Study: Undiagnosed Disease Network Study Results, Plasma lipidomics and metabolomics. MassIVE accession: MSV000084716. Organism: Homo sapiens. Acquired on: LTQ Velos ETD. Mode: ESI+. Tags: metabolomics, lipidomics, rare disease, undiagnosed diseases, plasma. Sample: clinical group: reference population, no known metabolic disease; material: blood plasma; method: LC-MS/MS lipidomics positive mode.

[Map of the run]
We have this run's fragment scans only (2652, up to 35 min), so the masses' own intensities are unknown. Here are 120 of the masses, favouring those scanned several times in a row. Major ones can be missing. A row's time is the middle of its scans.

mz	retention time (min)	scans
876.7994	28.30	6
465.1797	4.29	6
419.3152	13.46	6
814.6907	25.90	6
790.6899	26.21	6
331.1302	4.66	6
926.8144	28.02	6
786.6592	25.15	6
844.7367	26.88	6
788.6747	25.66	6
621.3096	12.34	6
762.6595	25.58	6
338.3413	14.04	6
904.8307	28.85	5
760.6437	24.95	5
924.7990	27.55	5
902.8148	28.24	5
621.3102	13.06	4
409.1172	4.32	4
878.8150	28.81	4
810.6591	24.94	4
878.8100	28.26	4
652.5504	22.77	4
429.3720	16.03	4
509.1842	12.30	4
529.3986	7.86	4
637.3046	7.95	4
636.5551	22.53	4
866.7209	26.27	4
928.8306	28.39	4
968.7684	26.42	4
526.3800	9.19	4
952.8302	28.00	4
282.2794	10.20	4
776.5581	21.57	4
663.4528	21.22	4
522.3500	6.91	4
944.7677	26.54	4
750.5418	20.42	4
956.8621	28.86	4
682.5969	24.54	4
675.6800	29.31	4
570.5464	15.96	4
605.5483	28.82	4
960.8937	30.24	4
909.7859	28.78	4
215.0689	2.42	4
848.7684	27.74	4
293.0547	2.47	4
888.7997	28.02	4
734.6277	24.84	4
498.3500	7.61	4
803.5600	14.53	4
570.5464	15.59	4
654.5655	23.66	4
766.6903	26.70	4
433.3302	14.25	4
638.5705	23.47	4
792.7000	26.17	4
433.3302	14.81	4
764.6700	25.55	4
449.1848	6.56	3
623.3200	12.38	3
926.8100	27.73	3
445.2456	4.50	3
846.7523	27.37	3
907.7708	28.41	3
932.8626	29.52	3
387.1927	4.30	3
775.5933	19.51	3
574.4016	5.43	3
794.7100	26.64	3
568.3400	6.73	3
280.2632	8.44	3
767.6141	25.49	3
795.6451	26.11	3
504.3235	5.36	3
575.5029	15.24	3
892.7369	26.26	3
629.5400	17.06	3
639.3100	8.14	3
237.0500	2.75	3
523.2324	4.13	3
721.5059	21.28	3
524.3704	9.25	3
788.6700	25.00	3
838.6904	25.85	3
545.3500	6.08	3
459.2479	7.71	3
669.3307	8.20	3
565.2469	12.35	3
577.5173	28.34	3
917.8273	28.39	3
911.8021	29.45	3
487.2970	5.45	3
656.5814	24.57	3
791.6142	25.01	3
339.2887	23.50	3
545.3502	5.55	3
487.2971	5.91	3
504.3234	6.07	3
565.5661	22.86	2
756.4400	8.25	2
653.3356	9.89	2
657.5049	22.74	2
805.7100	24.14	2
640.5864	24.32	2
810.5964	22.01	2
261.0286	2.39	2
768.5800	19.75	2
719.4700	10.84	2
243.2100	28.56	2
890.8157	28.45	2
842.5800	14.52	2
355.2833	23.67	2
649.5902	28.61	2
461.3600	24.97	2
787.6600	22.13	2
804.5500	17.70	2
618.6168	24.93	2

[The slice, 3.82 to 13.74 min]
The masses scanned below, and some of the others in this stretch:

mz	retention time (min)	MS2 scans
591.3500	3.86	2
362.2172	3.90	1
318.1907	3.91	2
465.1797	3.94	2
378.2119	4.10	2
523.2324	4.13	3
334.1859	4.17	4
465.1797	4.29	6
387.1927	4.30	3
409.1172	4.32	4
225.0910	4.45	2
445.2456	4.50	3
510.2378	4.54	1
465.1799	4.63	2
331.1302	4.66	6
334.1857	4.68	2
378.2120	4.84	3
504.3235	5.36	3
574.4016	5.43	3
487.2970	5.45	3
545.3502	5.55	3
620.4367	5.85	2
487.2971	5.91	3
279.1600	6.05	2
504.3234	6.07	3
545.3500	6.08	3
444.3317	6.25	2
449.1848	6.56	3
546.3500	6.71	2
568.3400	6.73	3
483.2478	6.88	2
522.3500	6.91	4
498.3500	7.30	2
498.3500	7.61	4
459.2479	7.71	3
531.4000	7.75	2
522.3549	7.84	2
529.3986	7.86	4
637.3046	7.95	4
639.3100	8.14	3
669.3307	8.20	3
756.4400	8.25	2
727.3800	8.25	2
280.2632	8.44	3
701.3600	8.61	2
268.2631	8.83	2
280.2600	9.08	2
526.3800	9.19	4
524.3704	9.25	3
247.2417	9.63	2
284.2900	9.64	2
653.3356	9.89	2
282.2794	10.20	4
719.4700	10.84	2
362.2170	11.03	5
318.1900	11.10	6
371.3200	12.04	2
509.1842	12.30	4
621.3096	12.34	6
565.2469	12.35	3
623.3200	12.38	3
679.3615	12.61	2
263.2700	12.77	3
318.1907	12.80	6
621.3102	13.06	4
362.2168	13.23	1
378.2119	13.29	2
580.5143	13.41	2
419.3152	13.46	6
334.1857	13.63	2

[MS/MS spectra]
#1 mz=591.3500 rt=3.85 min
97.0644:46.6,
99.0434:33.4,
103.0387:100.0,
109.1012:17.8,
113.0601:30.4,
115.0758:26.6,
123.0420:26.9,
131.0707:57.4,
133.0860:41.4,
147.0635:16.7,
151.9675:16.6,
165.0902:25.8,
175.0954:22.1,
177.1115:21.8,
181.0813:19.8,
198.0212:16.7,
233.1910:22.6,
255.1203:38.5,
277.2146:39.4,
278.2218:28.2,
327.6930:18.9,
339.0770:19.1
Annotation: By mass alone: 133.0860 C6H13O3+, 131.0707 C6H11O3+, 115.0758 C6H11O2+, 113.0601 C6H9O2+, 109.1012 C8H13+, 103.0387 C4H7O3+. Commonly read as 133.0860 (polyethylene glycol unit), though other structures fit. No confident formula. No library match.

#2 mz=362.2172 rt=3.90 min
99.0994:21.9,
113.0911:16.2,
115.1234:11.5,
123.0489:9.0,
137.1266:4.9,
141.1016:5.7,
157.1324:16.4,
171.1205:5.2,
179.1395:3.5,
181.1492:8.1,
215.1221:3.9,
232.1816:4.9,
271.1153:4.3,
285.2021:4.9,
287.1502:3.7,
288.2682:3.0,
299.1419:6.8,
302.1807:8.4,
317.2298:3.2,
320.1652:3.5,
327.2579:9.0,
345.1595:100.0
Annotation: Ion formula probably C17H32NO7+. This scan alone may not settle the call. Much of the strong signal is not assigned to this ion.

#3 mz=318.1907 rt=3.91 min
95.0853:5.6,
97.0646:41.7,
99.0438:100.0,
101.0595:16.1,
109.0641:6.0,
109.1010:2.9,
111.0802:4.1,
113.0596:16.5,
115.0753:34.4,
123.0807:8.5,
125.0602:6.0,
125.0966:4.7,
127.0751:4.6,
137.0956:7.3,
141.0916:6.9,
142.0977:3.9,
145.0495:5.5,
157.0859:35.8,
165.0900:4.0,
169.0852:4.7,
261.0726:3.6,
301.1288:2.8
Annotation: Ion C15H28NO6+, likely [M+NH4]+ of C15H24O6; structure open. Estimated probability 0.88.
Candidates for C15H24O6 [M+NH4]+, with the chance of each: CC=COC1C(C2COC(C)(C)O2)OC2OC(C)(C)OC21, p=11% | not listed, p=89%
Assigned peaks: m/z 95.0853 C7H11+ | m/z 97.0646 C6H9O+ | m/z 99.0438 C5H7O2+ | m/z 101.0595 C5H9O2+ | m/z 109.0641 C7H9O+ | m/z 111.0802 C7H11O+ | m/z 113.0596 C6H9O2+ | m/z 115.0753 C6H11O2+ | m/z 123.0807 C8H11O+ | m/z 125.0602 C7H9O2+ | m/z 125.0966 C8H13O+ | m/z 127.0751 C7H11O2+ | m/z 137.0956 C9H13O+ | m/z 141.0916 C8H13O2+ | m/z 145.0495 C6H9O4+ | m/z 157.0859 C8H13O3+ | m/z 165.0900 C10H13O2+ | m/z 169.0852 C9H13O3+

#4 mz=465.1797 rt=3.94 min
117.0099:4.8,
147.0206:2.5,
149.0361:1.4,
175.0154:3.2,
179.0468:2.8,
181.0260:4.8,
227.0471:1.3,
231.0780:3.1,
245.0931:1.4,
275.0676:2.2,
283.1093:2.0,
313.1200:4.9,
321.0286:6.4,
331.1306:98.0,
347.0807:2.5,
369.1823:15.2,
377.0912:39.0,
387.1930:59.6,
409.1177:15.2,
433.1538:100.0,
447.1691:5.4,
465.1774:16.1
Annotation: Mass differences fit CH4O to 433.1538, C4H8 to 409.1177. Tentative formulas, best first: C20H35O8P2+ 0.54. If right, neutral C20H34O8P2, [M+H]+. Assuming C20H35O8P2+: assigned ions: 447.1691 C20H33O7P2+, 433.1538 C19H31O7P2+, 409.1177 C16H27O8P2+, 377.0912 C15H23O7P2+, 369.1823 C19H30O5P+, 321.0286 C11H15O7P2+, 313.1200 C15H22O5P+, 181.0260 C5H10O5P+. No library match.

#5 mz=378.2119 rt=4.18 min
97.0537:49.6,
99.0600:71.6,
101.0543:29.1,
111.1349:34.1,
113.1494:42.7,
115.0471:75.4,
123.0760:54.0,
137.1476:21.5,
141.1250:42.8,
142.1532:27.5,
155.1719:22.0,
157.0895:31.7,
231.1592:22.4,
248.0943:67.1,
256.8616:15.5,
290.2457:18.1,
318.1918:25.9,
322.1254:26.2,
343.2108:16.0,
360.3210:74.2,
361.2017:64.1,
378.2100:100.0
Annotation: Ion formula probably C17H32NO8+. This scan alone may not settle the call. Much of the strong signal is not assigned to this ion.

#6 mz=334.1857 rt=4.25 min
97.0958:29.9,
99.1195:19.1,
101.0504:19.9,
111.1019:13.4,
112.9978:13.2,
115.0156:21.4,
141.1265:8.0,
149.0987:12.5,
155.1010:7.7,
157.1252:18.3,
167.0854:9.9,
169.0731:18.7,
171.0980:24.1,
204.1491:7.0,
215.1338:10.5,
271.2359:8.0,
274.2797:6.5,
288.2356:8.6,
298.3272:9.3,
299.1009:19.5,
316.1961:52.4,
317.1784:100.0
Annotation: The ion is C15H28NO7+. This scan alone may not settle the call. Much of the strong signal is not assigned to this ion.

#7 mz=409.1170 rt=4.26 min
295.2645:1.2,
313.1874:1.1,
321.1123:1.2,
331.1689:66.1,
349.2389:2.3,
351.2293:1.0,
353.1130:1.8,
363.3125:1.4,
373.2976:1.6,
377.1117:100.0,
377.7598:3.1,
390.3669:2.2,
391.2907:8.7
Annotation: Likely metal adduct ion. This scan alone may not settle the call. Estimated probability 0.79.

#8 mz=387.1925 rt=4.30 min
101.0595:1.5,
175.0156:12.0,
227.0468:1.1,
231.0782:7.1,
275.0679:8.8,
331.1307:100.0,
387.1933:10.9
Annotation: Mass differences fit C4H8 to 331.1307. Tentative formulas, best first: C19H32O6P+ 0.55; C24H28NaO3+ 0.08. If right, neutral C19H31O6P, [M+H]+. Assuming C19H32O6P+: fragment formulas: 331.1307 C15H24O6P+, 275.0679 C11H16O6P+, 231.0782 C10H16O4P+, 175.0156 C6H8O4P+. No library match.

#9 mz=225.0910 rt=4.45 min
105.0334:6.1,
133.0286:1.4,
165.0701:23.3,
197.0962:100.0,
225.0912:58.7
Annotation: Tentatively methyl 2-hydroxy-2,2-diphenylacetate, COC(=O)C(O)(c1ccccc1)c1ccccc1 (C15H14O3, [M+H-H2O]+). Estimated probability 0.69.
Candidates for C15H14O3 [M+H-H2O]+, with the chance of each: methyl 2-hydroxy-2,2-diphenylacetate, COC(=O)C(O)(c1ccccc1)c1ccccc1, p=69% | not listed, p=31%
Assigned peaks: m/z 105.0334 C7H5O+ | m/z 165.0701 C13H9+ (C2H4O2 lost) | m/z 197.0962 C14H13O+ (CO lost) | m/z 225.0912 C15H13O2+ (precursor)

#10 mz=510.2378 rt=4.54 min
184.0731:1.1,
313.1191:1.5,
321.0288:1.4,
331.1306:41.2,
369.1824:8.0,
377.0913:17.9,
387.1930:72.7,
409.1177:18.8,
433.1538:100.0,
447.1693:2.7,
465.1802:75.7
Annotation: Mass differences fit C2H7N to 465.1802. Tentative formulas, best first: C31H32N3O4+ 0.40. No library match.

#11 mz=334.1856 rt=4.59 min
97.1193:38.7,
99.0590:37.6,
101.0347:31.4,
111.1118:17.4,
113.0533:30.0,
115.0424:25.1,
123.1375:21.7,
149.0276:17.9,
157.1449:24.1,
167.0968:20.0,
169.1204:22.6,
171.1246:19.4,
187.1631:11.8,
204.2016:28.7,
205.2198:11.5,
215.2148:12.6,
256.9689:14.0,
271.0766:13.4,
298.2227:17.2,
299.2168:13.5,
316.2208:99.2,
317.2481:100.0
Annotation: The ion is C15H28NO7+. This scan alone may not settle the call. Much of the strong signal is not assigned to this ion.

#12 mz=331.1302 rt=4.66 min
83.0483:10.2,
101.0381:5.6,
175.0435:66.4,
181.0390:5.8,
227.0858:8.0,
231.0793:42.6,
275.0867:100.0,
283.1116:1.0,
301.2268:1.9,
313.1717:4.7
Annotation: Ion formula probably C18H15N6O+. May be an in-source fragment. Much of the strong signal is not assigned to this ion.

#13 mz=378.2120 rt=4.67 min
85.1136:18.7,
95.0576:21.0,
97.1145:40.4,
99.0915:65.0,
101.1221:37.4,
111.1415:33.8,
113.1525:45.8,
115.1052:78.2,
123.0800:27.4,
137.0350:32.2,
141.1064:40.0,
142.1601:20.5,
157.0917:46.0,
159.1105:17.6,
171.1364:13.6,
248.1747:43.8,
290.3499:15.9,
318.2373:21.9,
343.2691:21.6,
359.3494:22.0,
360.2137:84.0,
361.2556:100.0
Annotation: Ion formula probably C17H32NO8+. This scan alone may not settle the call. Much of the strong signal is not assigned to this ion.

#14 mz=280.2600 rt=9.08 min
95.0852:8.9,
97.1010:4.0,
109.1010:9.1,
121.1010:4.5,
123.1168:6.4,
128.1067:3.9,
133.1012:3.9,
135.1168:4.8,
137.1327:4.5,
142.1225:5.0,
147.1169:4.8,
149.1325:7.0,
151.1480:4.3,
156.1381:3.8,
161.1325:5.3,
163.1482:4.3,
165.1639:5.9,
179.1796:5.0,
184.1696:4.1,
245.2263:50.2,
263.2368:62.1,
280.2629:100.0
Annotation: Ion formula probably C18H34NO+. Estimated probability 0.76.
Assigned peaks: m/z 95.0852 C7H11+ | m/z 97.1010 C7H13+ | m/z 109.1010 C8H13+ | m/z 121.1010 C9H13+ | m/z 123.1168 C9H15+ | m/z 128.1067 C7H14NO+ | m/z 133.1012 C10H13+ | m/z 135.1168 C10H15+ | m/z 137.1327 C10H17+ | m/z 142.1225 C8H16NO+ | m/z 147.1169 C11H15+ | m/z 149.1325 C11H17+ | m/z 151.1480 C11H19+ | m/z 156.1381 C9H18NO+ | m/z 163.1482 C12H19+ | m/z 165.1639 C12H21+ | m/z 179.1796 C13H23+ | m/z 184.1696 C11H22NO+ (C7H12 lost) | m/z 245.2263 C18H29+ (H2O + NH3 lost) | m/z 263.2368 C18H31O+ (NH3 lost) | m/z 280.2629 C18H34NO+ (precursor)

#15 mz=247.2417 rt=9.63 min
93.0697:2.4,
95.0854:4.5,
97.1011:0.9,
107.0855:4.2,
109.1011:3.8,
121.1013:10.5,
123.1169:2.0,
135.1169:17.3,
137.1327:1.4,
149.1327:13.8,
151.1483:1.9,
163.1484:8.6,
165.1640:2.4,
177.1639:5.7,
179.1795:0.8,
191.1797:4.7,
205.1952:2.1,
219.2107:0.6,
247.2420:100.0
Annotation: The ion is C18H31+. May be an in-source fragment. Estimated probability 1.00.
Assigned peaks: m/z 93.0697 C7H9+ | m/z 95.0854 C7H11+ | m/z 97.1011 C7H13+ | m/z 107.0855 C8H11+ | m/z 109.1011 C8H13+ | m/z 121.1013 C9H13+ | m/z 123.1169 C9H15+ | m/z 135.1169 C10H15+ | m/z 137.1327 C10H17+ | m/z 149.1327 C11H17+ (C7H14 lost) | m/z 151.1483 C11H19+ (C7H12 lost) | m/z 163.1484 C12H19+ (C6H12 lost) | m/z 165.1640 C12H21+ (C6H10 lost) | m/z 177.1639 C13H21+ (C5H10 lost) | m/z 179.1795 C13H23+ (C5H8 lost) | m/z 191.1797 C14H23+ (C4H8 lost) | m/z 205.1952 C15H25+ (C3H6 lost) | m/z 247.2420 C18H31+ (precursor)

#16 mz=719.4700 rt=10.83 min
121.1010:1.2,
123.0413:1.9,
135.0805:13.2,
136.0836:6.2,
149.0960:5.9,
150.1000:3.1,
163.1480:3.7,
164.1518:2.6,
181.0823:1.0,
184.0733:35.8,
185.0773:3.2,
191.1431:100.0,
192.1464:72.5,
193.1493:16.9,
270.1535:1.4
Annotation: By mass alone: 149.0960 C10H13O+, 135.0805 C9H11O+. No confident formula. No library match.

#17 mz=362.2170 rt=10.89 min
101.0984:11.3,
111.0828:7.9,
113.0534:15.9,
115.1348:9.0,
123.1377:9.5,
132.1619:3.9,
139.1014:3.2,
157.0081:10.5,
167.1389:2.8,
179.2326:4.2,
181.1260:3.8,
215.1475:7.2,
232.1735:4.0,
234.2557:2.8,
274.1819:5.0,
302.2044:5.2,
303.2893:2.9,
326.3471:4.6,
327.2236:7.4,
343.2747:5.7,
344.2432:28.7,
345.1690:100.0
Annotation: The ion is C17H32NO7+. This scan alone may not settle the call.

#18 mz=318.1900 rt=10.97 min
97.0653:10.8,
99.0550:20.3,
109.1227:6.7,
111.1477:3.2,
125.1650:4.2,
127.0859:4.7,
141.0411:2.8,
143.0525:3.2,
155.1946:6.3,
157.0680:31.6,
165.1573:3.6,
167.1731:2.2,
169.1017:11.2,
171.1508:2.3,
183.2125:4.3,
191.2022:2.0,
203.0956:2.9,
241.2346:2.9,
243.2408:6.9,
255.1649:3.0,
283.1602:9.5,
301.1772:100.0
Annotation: The ion is C15H28NO6+. This scan alone may not settle the call. Much of the strong signal is not assigned to this ion.

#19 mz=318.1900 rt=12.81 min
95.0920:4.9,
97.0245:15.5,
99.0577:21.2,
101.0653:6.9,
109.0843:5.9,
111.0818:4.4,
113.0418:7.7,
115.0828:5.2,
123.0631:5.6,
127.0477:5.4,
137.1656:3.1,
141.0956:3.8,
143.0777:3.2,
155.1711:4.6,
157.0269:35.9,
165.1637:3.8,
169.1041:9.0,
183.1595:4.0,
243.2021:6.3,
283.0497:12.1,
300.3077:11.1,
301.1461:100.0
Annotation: The ion is C15H28NO6+. This scan alone may not settle the call. Much of the strong signal is not assigned to this ion.

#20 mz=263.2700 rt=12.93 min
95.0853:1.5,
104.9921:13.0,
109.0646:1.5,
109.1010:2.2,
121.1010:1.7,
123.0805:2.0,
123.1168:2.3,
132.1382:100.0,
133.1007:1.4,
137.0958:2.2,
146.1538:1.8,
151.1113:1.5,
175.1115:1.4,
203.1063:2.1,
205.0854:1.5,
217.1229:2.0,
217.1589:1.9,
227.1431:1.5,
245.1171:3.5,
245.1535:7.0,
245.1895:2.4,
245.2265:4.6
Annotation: Ion formula probably C14H35N2O2+. Estimated probability 0.74.
Assigned peaks: m/z 132.1382 C7H18NO+

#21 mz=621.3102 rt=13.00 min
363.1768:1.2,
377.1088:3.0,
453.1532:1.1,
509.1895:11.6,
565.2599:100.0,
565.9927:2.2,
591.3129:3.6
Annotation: The ion is C33H51O7P2+. This scan alone may not settle the call.

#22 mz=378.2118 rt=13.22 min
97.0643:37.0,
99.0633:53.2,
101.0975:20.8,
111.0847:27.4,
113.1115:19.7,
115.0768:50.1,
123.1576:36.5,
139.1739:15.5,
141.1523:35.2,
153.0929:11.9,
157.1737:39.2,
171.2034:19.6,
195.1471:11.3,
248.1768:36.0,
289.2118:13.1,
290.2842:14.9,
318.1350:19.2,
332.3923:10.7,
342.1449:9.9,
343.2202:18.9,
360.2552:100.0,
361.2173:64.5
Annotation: Ion formula probably C17H32NO8+. This scan alone may not settle the call.

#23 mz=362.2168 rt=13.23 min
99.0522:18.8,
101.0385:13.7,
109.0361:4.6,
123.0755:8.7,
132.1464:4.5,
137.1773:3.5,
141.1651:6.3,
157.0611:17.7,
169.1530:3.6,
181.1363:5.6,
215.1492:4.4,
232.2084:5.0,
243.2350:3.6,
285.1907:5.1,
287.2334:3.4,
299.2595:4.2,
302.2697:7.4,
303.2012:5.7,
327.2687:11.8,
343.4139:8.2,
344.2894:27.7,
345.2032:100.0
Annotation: The ion is C17H32NO7+. This scan alone may not settle the call.

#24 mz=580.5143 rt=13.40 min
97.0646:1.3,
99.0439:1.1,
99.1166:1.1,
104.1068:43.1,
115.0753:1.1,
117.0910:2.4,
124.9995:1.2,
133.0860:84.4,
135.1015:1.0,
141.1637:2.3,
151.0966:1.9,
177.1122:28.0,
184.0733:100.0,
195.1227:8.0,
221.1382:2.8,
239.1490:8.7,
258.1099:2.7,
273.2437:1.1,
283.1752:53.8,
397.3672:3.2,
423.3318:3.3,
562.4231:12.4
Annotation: By mass alone: 133.0860 C6H13O3+, 104.1068 C5H14NO+. Commonly read as 133.0860 (polyethylene glycol unit), 104.1068 (choline), though other structures fit. No confident formula. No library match.

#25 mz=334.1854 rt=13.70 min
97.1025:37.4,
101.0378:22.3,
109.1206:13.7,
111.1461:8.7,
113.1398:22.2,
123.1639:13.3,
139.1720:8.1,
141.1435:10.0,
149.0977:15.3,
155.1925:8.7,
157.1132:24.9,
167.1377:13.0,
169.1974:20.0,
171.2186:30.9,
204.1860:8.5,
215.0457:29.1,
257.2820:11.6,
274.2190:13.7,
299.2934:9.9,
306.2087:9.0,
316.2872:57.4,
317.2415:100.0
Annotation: The ion is C15H28NO7+. This scan alone may not settle the call.

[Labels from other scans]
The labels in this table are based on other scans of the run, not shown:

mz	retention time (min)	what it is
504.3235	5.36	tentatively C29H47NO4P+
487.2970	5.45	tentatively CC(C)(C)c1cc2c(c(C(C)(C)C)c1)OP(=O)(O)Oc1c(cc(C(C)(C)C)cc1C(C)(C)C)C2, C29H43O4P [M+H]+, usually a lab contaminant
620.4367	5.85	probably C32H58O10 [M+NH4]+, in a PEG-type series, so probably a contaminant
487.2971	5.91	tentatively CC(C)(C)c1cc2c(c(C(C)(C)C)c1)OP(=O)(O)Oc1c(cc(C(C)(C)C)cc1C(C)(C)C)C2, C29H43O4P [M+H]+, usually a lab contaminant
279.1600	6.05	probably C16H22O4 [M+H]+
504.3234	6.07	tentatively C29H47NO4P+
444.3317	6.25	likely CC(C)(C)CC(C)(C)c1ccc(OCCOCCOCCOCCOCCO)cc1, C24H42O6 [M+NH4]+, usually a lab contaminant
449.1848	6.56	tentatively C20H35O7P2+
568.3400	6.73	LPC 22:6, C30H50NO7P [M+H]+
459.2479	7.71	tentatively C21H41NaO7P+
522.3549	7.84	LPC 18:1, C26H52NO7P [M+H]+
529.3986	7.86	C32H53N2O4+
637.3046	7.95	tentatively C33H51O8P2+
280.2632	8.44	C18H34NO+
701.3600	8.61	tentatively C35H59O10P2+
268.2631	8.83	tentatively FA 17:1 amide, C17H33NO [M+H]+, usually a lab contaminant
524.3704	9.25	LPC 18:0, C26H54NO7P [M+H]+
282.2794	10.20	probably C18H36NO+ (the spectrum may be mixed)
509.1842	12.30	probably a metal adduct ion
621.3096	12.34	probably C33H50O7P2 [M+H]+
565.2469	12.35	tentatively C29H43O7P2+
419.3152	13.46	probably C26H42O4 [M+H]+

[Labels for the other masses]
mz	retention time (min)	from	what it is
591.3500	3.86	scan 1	no label
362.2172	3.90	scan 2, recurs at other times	tentatively C17H32NO7+ (the spectrum may be mixed) (perhaps background, or a peak's tail)
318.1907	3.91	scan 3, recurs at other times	probably C15H24O6 [M+NH4]+ (perhaps background, or a peak's tail)
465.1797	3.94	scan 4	no label
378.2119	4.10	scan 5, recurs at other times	tentatively C17H32NO8+ (the spectrum may be mixed) (perhaps background, or a peak's tail)
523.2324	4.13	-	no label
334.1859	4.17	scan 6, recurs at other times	probably C15H28NO7+ (the spectrum may be mixed) (perhaps background, or a peak's tail)
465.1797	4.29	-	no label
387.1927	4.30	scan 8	no label
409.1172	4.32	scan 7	probably a metal adduct ion
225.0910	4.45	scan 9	tentatively methyl 2-hydroxy-2,2-diphenylacetate, C15H14O3 [M+H-H2O]+
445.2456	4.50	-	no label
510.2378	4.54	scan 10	no label
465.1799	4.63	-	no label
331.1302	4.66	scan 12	tentatively C18H15N6O+ (the spectrum may be mixed)
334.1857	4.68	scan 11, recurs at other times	probably C15H28NO7+ (the spectrum may be mixed) (perhaps background, or a peak's tail)
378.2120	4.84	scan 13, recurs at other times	tentatively C17H32NO8+ (the spectrum may be mixed) (perhaps background, or a peak's tail)
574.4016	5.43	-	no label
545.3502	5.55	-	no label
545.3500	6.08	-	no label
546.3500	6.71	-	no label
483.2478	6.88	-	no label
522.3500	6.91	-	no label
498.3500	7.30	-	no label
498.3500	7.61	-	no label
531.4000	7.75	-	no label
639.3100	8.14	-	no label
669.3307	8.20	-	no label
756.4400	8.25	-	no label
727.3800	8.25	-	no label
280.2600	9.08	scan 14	tentatively C18H34NO+
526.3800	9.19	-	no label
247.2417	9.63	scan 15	C18H31+
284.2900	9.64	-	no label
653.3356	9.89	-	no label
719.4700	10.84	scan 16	no label
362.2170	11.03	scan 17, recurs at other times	probably C17H32NO7+ (perhaps background, or a peak's tail)
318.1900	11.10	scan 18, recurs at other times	probably C15H28NO6+ (the spectrum may be mixed) (perhaps background, or a peak's tail)
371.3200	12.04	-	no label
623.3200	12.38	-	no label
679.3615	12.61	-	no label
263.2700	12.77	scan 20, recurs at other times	tentatively C14H35N2O2+ (perhaps background, or a peak's tail)
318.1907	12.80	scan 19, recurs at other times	probably C15H28NO6+ (the spectrum may be mixed) (perhaps background, or a peak's tail)
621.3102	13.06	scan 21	probably C33H51O7P2+
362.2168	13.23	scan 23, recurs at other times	probably C17H32NO7+ (perhaps background, or a peak's tail)
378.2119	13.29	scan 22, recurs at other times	tentatively C17H32NO8+ (perhaps background, or a peak's tail)
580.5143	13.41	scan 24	no label
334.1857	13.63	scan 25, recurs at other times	probably C15H28NO7+ (perhaps background, or a peak's tail)